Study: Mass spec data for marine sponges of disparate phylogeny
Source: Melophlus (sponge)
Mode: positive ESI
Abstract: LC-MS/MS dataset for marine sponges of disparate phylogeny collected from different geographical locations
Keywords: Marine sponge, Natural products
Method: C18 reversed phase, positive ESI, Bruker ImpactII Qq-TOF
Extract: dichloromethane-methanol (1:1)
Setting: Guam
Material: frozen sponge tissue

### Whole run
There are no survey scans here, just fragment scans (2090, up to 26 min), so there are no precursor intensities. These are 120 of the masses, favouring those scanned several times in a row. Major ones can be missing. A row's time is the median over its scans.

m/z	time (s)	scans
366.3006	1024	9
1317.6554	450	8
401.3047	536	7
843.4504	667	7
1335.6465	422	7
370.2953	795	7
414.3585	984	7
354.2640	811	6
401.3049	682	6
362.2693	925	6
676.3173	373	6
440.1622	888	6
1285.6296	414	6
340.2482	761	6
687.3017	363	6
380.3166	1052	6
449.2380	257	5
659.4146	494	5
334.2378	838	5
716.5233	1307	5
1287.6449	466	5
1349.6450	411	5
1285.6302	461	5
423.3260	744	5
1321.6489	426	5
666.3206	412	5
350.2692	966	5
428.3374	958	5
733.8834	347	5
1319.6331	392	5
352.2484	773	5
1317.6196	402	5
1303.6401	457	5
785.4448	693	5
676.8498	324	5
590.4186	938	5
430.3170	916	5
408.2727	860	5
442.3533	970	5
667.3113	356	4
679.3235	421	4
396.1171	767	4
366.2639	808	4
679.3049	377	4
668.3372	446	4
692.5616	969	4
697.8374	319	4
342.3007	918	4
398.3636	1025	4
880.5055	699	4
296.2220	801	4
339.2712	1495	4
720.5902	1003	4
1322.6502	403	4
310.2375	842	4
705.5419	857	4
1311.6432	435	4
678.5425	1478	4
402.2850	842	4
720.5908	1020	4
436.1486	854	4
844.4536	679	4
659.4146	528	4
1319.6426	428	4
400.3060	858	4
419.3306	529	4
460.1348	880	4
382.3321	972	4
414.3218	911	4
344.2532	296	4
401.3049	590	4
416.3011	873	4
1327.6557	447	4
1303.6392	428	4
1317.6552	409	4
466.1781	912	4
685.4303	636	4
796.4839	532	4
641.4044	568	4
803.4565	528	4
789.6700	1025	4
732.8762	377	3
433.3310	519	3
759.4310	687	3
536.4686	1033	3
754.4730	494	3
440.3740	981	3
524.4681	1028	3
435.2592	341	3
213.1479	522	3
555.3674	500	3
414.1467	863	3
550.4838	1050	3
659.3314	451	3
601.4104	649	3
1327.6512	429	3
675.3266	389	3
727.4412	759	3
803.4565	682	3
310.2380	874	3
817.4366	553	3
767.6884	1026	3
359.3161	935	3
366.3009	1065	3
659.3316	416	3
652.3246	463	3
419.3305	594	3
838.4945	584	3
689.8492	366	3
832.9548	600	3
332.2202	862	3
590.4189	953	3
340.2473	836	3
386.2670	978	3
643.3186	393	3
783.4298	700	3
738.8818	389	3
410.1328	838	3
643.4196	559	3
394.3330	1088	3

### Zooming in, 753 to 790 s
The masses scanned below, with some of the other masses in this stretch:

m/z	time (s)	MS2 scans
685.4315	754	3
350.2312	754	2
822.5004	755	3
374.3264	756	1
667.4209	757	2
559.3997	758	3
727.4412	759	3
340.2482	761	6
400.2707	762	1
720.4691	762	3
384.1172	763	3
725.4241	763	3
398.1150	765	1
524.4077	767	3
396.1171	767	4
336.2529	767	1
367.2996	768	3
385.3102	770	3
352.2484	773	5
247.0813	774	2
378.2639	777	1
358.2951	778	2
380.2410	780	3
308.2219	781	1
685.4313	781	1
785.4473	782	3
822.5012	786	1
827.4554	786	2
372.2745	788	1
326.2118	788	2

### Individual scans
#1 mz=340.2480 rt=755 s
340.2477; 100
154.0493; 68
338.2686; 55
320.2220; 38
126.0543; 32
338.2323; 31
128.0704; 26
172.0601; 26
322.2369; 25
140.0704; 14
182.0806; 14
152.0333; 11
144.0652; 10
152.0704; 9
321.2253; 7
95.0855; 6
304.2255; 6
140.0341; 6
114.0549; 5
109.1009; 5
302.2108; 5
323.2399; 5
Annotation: C19H34NO4+; most likely C19H33NO4 as [M+H]+. No structure assigned.
Annotated peaks:
  340.2477: C19H34NO4+ precursor
  322.2369: C19H32NO3+ (loss of H2O)
  304.2255: C19H30NO2+ (loss of 2 H2O)
  182.0806: C9H12NO3+ (loss of C10H22O)
  172.0601: C7H10NO4+ (loss of C12H24)
  154.0493: C7H8NO3+ (loss of C12H26O)
  152.0704: C8H10NO2+ (loss of C11H24O2)
  152.0333: C7H6NO3+
  144.0652: C6H10NO3+ (loss of C13H24O)
  140.0704: C7H10NO2+
  140.0341: C6H6NO3+
  128.0704: C6H10NO2+
  114.0549: C5H8NO2+
  109.1009: C8H13+
  95.0855: C7H11+

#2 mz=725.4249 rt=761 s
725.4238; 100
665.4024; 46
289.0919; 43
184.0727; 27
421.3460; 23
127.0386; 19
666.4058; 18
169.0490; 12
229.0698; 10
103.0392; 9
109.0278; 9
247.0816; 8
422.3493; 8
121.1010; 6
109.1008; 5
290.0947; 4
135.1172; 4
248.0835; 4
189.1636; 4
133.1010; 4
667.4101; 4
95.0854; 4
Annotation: Mass differences fit C2H4O2 to 665.4024. By mass alone: 135.1172 C10H15+. Formula candidates: C42H61O10+ 0.20.

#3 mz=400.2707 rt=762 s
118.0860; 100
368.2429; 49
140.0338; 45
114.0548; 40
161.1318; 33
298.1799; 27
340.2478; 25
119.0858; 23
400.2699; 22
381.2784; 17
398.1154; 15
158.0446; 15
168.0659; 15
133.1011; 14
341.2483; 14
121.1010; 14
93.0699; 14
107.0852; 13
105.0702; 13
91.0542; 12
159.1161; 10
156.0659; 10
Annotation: Mass differences fit CH4O to 368.2429, C2H4O2 to 340.2478. By mass alone: 133.1011 C10H13+, 119.0858 C9H11+, 118.0860 C5H12NO2+, 114.0548 C5H8NO2+, 105.0702 C8H9+, 93.0699 C7H9+, 91.0542 C7H7+.

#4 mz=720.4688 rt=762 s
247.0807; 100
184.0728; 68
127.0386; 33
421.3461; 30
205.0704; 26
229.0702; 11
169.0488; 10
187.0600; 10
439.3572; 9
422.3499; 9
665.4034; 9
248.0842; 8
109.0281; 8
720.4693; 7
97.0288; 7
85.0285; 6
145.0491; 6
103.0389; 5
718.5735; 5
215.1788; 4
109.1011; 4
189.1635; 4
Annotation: By mass alone: 103.0389 C4H7O3+, 85.0285 C4H5O2+. Formula candidates: C40H66NO10+ 0.12.

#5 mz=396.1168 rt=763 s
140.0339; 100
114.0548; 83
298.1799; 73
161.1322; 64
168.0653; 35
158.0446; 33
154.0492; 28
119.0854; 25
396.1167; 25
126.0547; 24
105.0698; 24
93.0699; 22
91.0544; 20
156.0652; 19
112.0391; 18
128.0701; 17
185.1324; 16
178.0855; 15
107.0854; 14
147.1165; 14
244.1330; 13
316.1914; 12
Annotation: By mass alone: 119.0854 C9H11+, 107.0854 C8H11+, 105.0698 C8H9+, 93.0699 C7H9+, 91.0544 C7H7+.

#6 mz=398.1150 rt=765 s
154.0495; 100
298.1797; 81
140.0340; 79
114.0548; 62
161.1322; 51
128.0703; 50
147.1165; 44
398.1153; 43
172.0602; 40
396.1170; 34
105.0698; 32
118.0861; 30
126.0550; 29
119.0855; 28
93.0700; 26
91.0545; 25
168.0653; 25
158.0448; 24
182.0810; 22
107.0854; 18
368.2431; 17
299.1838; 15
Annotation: By mass alone: 161.1322 C12H17+, 119.0855 C9H11+, 118.0861 C5H12NO2+, 114.0548 C5H8NO2+, 107.0854 C8H11+, 105.0698 C8H9+, 93.0700 C7H9+, 91.0545 C7H7+.

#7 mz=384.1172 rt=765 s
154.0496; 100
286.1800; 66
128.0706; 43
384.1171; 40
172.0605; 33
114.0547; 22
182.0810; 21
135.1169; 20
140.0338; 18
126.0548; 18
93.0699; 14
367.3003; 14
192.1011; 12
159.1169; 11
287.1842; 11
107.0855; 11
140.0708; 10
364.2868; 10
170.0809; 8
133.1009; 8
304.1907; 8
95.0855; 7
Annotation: By mass alone: 159.1169 C12H15+, 135.1169 C10H15+, 107.0855 C8H11+, 95.0855 C7H11+, 93.0699 C7H9+.

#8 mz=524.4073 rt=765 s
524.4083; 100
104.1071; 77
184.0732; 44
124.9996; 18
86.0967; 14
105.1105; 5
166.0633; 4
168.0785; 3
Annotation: Ion formula C27H59NO6P+; adduct and structure open. Likely class: Glycerophospholipids.
Annotated peaks:
  524.4083: C27H59NO6P+ precursor
  184.0732: C5H15NO4P+
  168.0785: C5H15NO3P+
  124.9996: C2H6O4P+
  104.1071: C5H14NO+
  86.0967: C5H12N+

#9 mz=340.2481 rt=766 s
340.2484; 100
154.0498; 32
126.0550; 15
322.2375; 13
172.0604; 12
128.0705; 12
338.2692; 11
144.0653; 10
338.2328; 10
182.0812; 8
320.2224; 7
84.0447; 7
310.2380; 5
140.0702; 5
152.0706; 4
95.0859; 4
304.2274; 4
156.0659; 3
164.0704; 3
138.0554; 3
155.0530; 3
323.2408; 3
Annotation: C19H34NO4+; most likely C19H33NO4 as [M+H]+. No structure assigned.
Annotated peaks:
  340.2484: C19H34NO4+ precursor
  322.2375: C19H32NO3+ (loss of H2O)
  310.2380: C18H32NO3+ (loss of CH2O)
  304.2274: C19H30NO2+ (loss of 2 H2O)
  182.0812: C9H12NO3+ (loss of C10H22O)
  172.0604: C7H10NO4+ (loss of C12H24)
  164.0704: C9H10NO2+
  156.0659: C7H10NO3+ (loss of C12H24O)
  154.0498: C7H8NO3+ (loss of C12H26O)
  152.0706: C8H10NO2+ (loss of C11H24O2)
  144.0653: C6H10NO3+ (loss of C13H24O)
  140.0702: C7H10NO2+
  138.0554: C7H8NO2+
  128.0705: C6H10NO2+
  95.0859: C7H11+
  84.0447: C4H6NO+

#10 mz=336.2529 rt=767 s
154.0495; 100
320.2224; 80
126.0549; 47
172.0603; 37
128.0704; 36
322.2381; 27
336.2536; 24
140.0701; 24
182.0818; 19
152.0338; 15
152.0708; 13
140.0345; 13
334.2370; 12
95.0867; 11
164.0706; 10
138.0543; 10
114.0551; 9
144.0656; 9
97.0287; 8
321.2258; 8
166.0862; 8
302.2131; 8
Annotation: C20H34NO3+; most likely C20H33NO3 as [M+H]+. No structure assigned.
Annotated peaks:
  336.2536: C20H34NO3+ precursor
  322.2381: C19H32NO3+ (loss of CH2)
  320.2224: C19H30NO3+ (loss of CH4)
  302.2131: C19H28NO2+
  182.0818: C9H12NO3+ (loss of C11H22)
  166.0862: C9H12NO2+ (loss of C11H22O)
  164.0706: C9H10NO2+ (loss of C11H24O)
  154.0495: C7H8NO3+ (loss of C13H26)
  152.0708: C8H10NO2+ (loss of C12H24O)
  152.0338: C7H6NO3+ (loss of C13H28)
  144.0656: C6H10NO3+ (loss of C14H24)
  140.0701: C7H10NO2+ (loss of C13H24O)
  140.0345: C6H6NO3+ (loss of C14H28)
  138.0543: C7H8NO2+ (loss of C13H26O)
  128.0704: C6H10NO2+
  114.0551: C5H8NO2+
  97.0287: C5H5O2+
  95.0867: C7H11+

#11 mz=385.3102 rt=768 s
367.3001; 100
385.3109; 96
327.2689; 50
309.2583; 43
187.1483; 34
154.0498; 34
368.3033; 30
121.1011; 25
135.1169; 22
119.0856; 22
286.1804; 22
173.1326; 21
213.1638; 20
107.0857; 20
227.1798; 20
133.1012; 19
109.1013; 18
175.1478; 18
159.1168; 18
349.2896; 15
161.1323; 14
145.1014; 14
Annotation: Ion formula C26H41O2+; adduct and structure open.
Annotated peaks:
  385.3109: C26H41O2+ precursor
  367.3001: C26H39O+ (loss of H2O)
  349.2896: C26H37+ (loss of 2 H2O)
  327.2689: C23H35O+ (loss of C3H6O)
  309.2583: C23H33+ (loss of C3H8O2)
  227.1798: C17H23+ (loss of C9H18O2)
  213.1638: C16H21+ (loss of C10H20O2)
  187.1483: C14H19+ (loss of C12H22O2)
  175.1478: C13H19+
  173.1326: C13H17+
  161.1323: C12H17+
  159.1168: C12H15+
  145.1014: C11H13+
  135.1169: C10H15+
  133.1012: C10H13+
  121.1011: C9H13+
  119.0856: C9H11+
  109.1013: C8H13+
  107.0857: C8H11+

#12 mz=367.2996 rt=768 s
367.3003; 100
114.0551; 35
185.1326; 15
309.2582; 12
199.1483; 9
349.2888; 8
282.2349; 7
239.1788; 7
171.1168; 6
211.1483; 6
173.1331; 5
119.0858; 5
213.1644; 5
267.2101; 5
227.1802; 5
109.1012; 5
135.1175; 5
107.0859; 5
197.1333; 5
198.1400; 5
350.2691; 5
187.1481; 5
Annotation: Ion formula C26H39O+; adduct and structure open. This ion alone may not settle the call.
Annotated peaks:
  367.3003: C26H39O+ precursor
  349.2888: C26H37+ (loss of H2O)
  309.2582: C23H33+ (loss of C3H6O)
  267.2101: C20H27+ (loss of C6H12O)
  239.1788: C18H23+ (loss of C8H16O)
  227.1802: C17H23+ (loss of C9H16O)
  213.1644: C16H21+ (loss of C10H18O)
  211.1483: C16H19+ (loss of C10H20O)
  199.1483: C15H19+ (loss of C11H20O)
  197.1333: C15H17+ (loss of C11H22O)
  187.1481: C14H19+ (loss of C12H20O)
  185.1326: C14H17+ (loss of C12H22O)
  173.1331: C13H17+ (loss of C13H22O)
  171.1168: C13H15+ (loss of C13H24O)
  135.1175: C10H15+
  119.0858: C9H11+
  109.1012: C8H13+
  107.0859: C8H11+

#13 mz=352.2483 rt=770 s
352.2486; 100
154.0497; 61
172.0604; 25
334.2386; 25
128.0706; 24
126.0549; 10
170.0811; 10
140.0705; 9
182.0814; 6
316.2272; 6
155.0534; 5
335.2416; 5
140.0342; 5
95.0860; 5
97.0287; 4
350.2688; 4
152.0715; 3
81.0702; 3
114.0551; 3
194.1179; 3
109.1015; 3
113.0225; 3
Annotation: C20H34NO4+; most likely C20H33NO4 as [M+H]+. No structure assigned.
Annotated peaks:
  352.2486: C20H34NO4+ precursor
  334.2386: C20H32NO3+ (loss of H2O)
  316.2272: C20H30NO2+ (loss of 2 H2O)
  194.1179: C11H16NO2+ (loss of C9H18O2)
  182.0814: C9H12NO3+ (loss of C11H22O)
  172.0604: C7H10NO4+ (loss of C13H24)
  170.0811: C8H12NO3+ (loss of C12H22O)
  154.0497: C7H8NO3+ (loss of C13H26O)
  152.0715: C8H10NO2+
  140.0705: C7H10NO2+
  140.0342: C6H6NO3+
  128.0706: C6H10NO2+
  114.0551: C5H8NO2+
  113.0225: C5H5O3+
  109.1015: C8H13+
  97.0287: C5H5O2+
  95.0860: C7H11+
  81.0702: C6H9+

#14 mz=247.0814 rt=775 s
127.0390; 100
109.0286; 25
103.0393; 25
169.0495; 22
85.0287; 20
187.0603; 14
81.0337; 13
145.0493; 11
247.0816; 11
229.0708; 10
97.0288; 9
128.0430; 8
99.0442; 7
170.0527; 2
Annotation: Ion formula C10H15O7+; adduct and structure open.
Annotated peaks:
  247.0816: C10H15O7+ precursor
  229.0708: C10H13O6+ (loss of H2O)
  187.0603: C8H11O5+ (loss of C2H4O2)
  169.0495: C8H9O4+ (loss of C2H6O3)
  145.0493: C6H9O4+ (loss of C4H6O3)
  127.0390: C6H7O3+ (loss of C4H8O4)
  109.0286: C6H5O2+ (loss of C4H10O5)
  103.0393: C4H7O3+ (loss of C6H8O4)
  99.0442: C5H7O2+ (loss of C5H8O5)
  97.0288: C5H5O2+ (loss of C5H10O5)
  85.0287: C4H5O2+ (loss of C6H10O5)
  81.0337: C5H5O+ (loss of C5H10O6)
Ranked candidates:
  CC(=O)OC1C2COC(O2)C(OC(C)=O)C1O as [M+H]+: 0.09
  cellulose acetate, CC(=O)OCC1OC(O)C(OC(C)=O)C(O)C1O as [M+H-H2O]+: 0.05
  CC(=O)OC1C2OCC(O2)C(O)C1OC(C)=O as [M+H]+: 0.04
  CC(=O)OCC1OC(O)(COC(C)=O)C(O)C1O as [M+H-H2O]+: 0.04
  something else: 0.78

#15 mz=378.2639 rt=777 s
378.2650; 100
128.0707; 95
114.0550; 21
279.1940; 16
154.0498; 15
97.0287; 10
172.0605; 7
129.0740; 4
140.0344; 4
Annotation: C22H36NO4+; most likely C22H35NO4 as [M+H]+. No structure assigned.
Annotated peaks:
  378.2650: C22H36NO4+ precursor
  279.1940: C17H27O3+ (loss of C5H9NO)
  172.0605: C7H10NO4+
  154.0498: C7H8NO3+
  140.0344: C6H6NO3+
  128.0707: C6H10NO2+
  114.0550: C5H8NO2+
  97.0287: C5H5O2+

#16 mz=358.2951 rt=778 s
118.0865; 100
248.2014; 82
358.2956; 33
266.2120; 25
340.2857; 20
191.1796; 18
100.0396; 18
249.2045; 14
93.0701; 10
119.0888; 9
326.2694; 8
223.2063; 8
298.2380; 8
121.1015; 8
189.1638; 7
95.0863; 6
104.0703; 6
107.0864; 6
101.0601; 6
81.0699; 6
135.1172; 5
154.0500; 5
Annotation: Ion formula C20H40NO4+; adduct and structure open.
Annotated peaks:
  358.2956: C20H40NO4+ precursor
  340.2857: C20H38NO3+ (loss of H2O)
  326.2694: C19H36NO3+ (loss of CH4O)
  298.2380: C17H32NO3+ (loss of C3H8O)
  223.2063: C15H27O+ (loss of C5H13NO3)
  191.1796: C14H23+
  189.1638: C14H21+
  135.1172: C10H15+
  121.1015: C9H13+
  118.0865: C5H12NO2+
  107.0864: C8H11+
  104.0703: C4H10NO2+
  101.0601: C5H9O2+
  100.0396: C4H6NO2+
  95.0863: C7H11+
  93.0701: C7H9+
  81.0699: C6H9+

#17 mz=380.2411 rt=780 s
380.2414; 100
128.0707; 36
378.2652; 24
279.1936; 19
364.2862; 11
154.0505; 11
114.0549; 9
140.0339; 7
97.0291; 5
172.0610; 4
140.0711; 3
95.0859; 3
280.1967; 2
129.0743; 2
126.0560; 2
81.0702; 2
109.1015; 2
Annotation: By mass alone: 114.0549 C5H8NO2+, 109.1015 C8H13+, 95.0859 C7H11+, 81.0702 C6H9+.

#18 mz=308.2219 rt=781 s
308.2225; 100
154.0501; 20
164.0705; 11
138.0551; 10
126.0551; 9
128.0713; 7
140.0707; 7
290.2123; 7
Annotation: C18H30NO3+; most likely C18H29NO3 as [M+H]+. No structure assigned.
Annotated peaks:
  308.2225: C18H30NO3+ precursor
  290.2123: C18H28NO2+ (loss of H2O)
  164.0705: C9H10NO2+ (loss of C9H20O)
  154.0501: C7H8NO3+ (loss of C11H22)
  140.0707: C7H10NO2+ (loss of C11H20O)
  138.0551: C7H8NO2+ (loss of C11H22O)
  128.0713: C6H10NO2+ (loss of C12H20O)

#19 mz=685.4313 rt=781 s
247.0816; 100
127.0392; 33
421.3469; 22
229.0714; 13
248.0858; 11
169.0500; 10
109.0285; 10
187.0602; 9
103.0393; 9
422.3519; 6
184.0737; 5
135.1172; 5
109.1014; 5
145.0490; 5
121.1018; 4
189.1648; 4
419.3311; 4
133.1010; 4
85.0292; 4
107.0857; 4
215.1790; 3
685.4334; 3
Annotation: C40H61O9+; most likely C40H60O9 as [M+H]+. No structure assigned.
Annotated peaks:
  685.4334: C40H61O9+ precursor
  421.3469: C30H45O+
  419.3311: C30H43O+
  247.0816: C10H15O7+
  229.0714: C10H13O6+
  189.1648: C14H21+
  187.0602: C8H11O5+
  169.0500: C8H9O4+
  145.0490: C6H9O4+
  135.1172: C10H15+
  133.1010: C10H13+
  127.0392: C6H7O3+
  121.1018: C9H13+
  109.1014: C8H13+
  109.0285: C6H5O2+
  103.0393: C4H7O3+
  85.0292: C4H5O2+

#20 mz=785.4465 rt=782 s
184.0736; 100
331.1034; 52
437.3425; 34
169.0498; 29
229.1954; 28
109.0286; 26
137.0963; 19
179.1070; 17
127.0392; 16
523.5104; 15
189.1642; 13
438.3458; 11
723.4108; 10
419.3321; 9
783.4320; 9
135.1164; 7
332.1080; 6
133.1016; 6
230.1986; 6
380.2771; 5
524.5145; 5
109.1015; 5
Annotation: By mass alone: 133.1016 C10H13+, 109.1015 C8H13+.

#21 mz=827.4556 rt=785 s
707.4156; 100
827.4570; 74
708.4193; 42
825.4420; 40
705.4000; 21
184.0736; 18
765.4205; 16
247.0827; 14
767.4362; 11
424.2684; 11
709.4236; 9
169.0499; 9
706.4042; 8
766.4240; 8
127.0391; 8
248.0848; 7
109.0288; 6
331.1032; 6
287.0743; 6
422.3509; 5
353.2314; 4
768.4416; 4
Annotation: C44H68NaO13+; most likely C44H68O13 as [M+Na]+. No structure assigned.
Annotated peaks:
  827.4570: C44H68NaO13+ precursor
  331.1032: C14H19O9+
  247.0827: C10H15O7+
  169.0499: C8H9O4+
  127.0391: C6H7O3+
  109.0288: C6H5O2+

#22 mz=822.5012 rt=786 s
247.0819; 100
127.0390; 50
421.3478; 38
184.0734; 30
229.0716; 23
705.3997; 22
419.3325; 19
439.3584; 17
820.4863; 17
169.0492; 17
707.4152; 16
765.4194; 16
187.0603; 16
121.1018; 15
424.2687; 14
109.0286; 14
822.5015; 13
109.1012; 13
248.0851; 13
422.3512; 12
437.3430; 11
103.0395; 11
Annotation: Appears at about the same time as scan 21, and the two masses fit one molecule, C44H68O13, as [M+Na]+ there and [M+NH4]+ here. Without that clue: By mass alone: 121.1018 C9H13+, 109.1012 C8H13+.

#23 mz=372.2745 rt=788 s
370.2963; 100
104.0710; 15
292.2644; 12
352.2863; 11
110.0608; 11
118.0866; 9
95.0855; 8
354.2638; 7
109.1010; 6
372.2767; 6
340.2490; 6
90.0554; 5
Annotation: By mass alone: 118.0866 C5H12NO2+, 104.0710 C4H10NO2+, 95.0855 C7H11+, 90.0554 C3H8NO2+.

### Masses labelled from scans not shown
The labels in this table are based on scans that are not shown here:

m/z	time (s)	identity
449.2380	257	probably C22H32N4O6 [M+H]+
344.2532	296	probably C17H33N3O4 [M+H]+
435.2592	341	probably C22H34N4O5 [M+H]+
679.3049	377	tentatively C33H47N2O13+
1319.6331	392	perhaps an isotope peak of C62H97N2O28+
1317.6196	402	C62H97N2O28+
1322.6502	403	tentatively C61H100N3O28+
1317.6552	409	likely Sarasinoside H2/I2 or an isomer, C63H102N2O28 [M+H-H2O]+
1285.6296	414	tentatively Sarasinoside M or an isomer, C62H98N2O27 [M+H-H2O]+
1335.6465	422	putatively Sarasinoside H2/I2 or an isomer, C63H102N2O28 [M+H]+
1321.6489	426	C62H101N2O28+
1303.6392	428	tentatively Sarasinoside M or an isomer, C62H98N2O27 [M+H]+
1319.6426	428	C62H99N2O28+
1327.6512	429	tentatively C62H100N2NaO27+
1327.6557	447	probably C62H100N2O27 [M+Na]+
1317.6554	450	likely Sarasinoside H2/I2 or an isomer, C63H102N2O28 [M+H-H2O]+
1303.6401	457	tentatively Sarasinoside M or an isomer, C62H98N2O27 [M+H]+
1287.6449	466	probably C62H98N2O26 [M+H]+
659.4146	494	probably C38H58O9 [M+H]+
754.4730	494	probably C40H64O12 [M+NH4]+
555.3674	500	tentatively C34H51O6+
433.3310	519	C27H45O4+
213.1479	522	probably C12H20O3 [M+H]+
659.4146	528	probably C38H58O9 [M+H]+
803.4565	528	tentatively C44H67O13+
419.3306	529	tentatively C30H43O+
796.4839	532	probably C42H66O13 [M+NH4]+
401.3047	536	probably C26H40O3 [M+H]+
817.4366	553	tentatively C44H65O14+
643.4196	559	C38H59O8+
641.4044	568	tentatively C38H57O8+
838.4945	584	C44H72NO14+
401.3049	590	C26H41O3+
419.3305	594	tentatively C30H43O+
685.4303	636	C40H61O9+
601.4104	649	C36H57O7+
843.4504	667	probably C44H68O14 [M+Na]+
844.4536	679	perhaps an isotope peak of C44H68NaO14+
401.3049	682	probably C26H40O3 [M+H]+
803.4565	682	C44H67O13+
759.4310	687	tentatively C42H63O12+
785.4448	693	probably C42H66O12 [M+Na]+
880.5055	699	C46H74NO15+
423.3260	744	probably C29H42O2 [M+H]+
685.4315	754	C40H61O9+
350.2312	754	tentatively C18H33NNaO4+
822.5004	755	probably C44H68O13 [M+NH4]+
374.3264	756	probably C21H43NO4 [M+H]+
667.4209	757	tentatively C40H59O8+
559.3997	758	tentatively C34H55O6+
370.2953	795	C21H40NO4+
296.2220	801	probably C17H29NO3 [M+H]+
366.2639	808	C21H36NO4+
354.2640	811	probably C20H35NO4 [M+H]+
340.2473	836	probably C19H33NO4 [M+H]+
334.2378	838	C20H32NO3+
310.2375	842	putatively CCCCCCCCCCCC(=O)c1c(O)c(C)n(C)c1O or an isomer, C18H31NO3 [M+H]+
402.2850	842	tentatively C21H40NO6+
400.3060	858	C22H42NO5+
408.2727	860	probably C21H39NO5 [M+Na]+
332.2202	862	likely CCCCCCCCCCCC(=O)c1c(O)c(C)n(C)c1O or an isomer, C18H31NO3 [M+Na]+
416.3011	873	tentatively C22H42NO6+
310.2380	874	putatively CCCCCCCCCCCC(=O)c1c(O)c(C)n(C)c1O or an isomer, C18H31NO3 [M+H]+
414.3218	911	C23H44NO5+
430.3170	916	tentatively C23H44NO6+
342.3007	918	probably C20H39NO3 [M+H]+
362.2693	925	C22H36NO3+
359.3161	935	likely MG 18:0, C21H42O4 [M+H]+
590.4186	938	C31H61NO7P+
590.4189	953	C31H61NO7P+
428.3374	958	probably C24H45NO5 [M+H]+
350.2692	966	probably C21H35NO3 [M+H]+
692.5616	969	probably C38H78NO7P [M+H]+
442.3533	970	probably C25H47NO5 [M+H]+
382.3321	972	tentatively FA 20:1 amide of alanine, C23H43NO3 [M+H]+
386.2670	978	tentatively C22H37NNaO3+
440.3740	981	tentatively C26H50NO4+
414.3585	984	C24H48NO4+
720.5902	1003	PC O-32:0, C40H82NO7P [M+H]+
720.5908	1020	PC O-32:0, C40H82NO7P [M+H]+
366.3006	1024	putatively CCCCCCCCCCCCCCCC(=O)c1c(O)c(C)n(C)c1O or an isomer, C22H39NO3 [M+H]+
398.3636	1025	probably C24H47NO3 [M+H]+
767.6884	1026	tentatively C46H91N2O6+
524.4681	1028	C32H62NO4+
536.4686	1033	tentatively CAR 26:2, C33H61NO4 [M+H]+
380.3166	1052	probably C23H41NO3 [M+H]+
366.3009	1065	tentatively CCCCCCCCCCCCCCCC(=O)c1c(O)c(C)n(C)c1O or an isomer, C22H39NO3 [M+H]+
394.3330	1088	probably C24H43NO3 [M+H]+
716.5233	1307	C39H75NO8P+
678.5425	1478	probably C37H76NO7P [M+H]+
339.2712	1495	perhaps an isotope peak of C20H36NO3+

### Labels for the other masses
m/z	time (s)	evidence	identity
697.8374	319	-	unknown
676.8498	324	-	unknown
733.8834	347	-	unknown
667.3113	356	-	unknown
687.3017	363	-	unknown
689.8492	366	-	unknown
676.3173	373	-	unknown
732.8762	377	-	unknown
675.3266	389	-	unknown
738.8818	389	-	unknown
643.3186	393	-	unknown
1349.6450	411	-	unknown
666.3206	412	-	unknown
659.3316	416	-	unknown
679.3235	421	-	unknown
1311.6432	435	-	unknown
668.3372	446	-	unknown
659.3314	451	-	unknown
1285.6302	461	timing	probably [M+H-H2O]+ of the molecule that gives 1303.6401 (tentatively Sarasinoside M or an isomer)
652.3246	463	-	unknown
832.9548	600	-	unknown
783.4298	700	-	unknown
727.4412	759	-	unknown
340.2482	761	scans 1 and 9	probably C19H33NO4 [M+H]+
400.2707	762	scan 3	unknown
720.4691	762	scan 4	unknown
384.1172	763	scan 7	unknown
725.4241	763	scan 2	unknown
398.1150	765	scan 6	unknown
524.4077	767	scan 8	C27H59NO6P+
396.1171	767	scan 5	unknown
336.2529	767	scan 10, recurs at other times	probably C20H33NO3 [M+H]+ (perhaps background, or a peak's tail)
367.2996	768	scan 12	probably C26H39O+
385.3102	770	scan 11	C26H41O2+
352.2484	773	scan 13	probably C20H33NO4 [M+H]+
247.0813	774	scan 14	C10H15O7+
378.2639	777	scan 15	probably C22H35NO4 [M+H]+
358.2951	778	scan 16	C20H40NO4+
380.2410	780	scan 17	unknown
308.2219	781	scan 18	probably C18H29NO3 [M+H]+
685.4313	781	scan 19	probably C40H60O9 [M+H]+
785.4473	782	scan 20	unknown
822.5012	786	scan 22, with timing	probably [M+NH4]+ of the molecule that gives 827.4554 (C44H68O13)
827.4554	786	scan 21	probably C44H68O13 [M+Na]+
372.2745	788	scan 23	unknown
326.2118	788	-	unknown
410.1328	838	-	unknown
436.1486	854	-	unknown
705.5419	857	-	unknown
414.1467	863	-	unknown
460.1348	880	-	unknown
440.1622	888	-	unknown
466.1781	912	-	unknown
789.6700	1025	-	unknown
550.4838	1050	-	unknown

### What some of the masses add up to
- At 457 s, 2 masses probably come from one molecule, tentatively Sarasinoside M or an isomer (C62H98N2O27): 1303.6401 [M+H]+ and 1285.6302 [M+H-H2O]+.
- At 786 s, 2 masses probably come from one molecule, C44H68O13: 827.4554 [M+Na]+ and 822.5012 [M+NH4]+.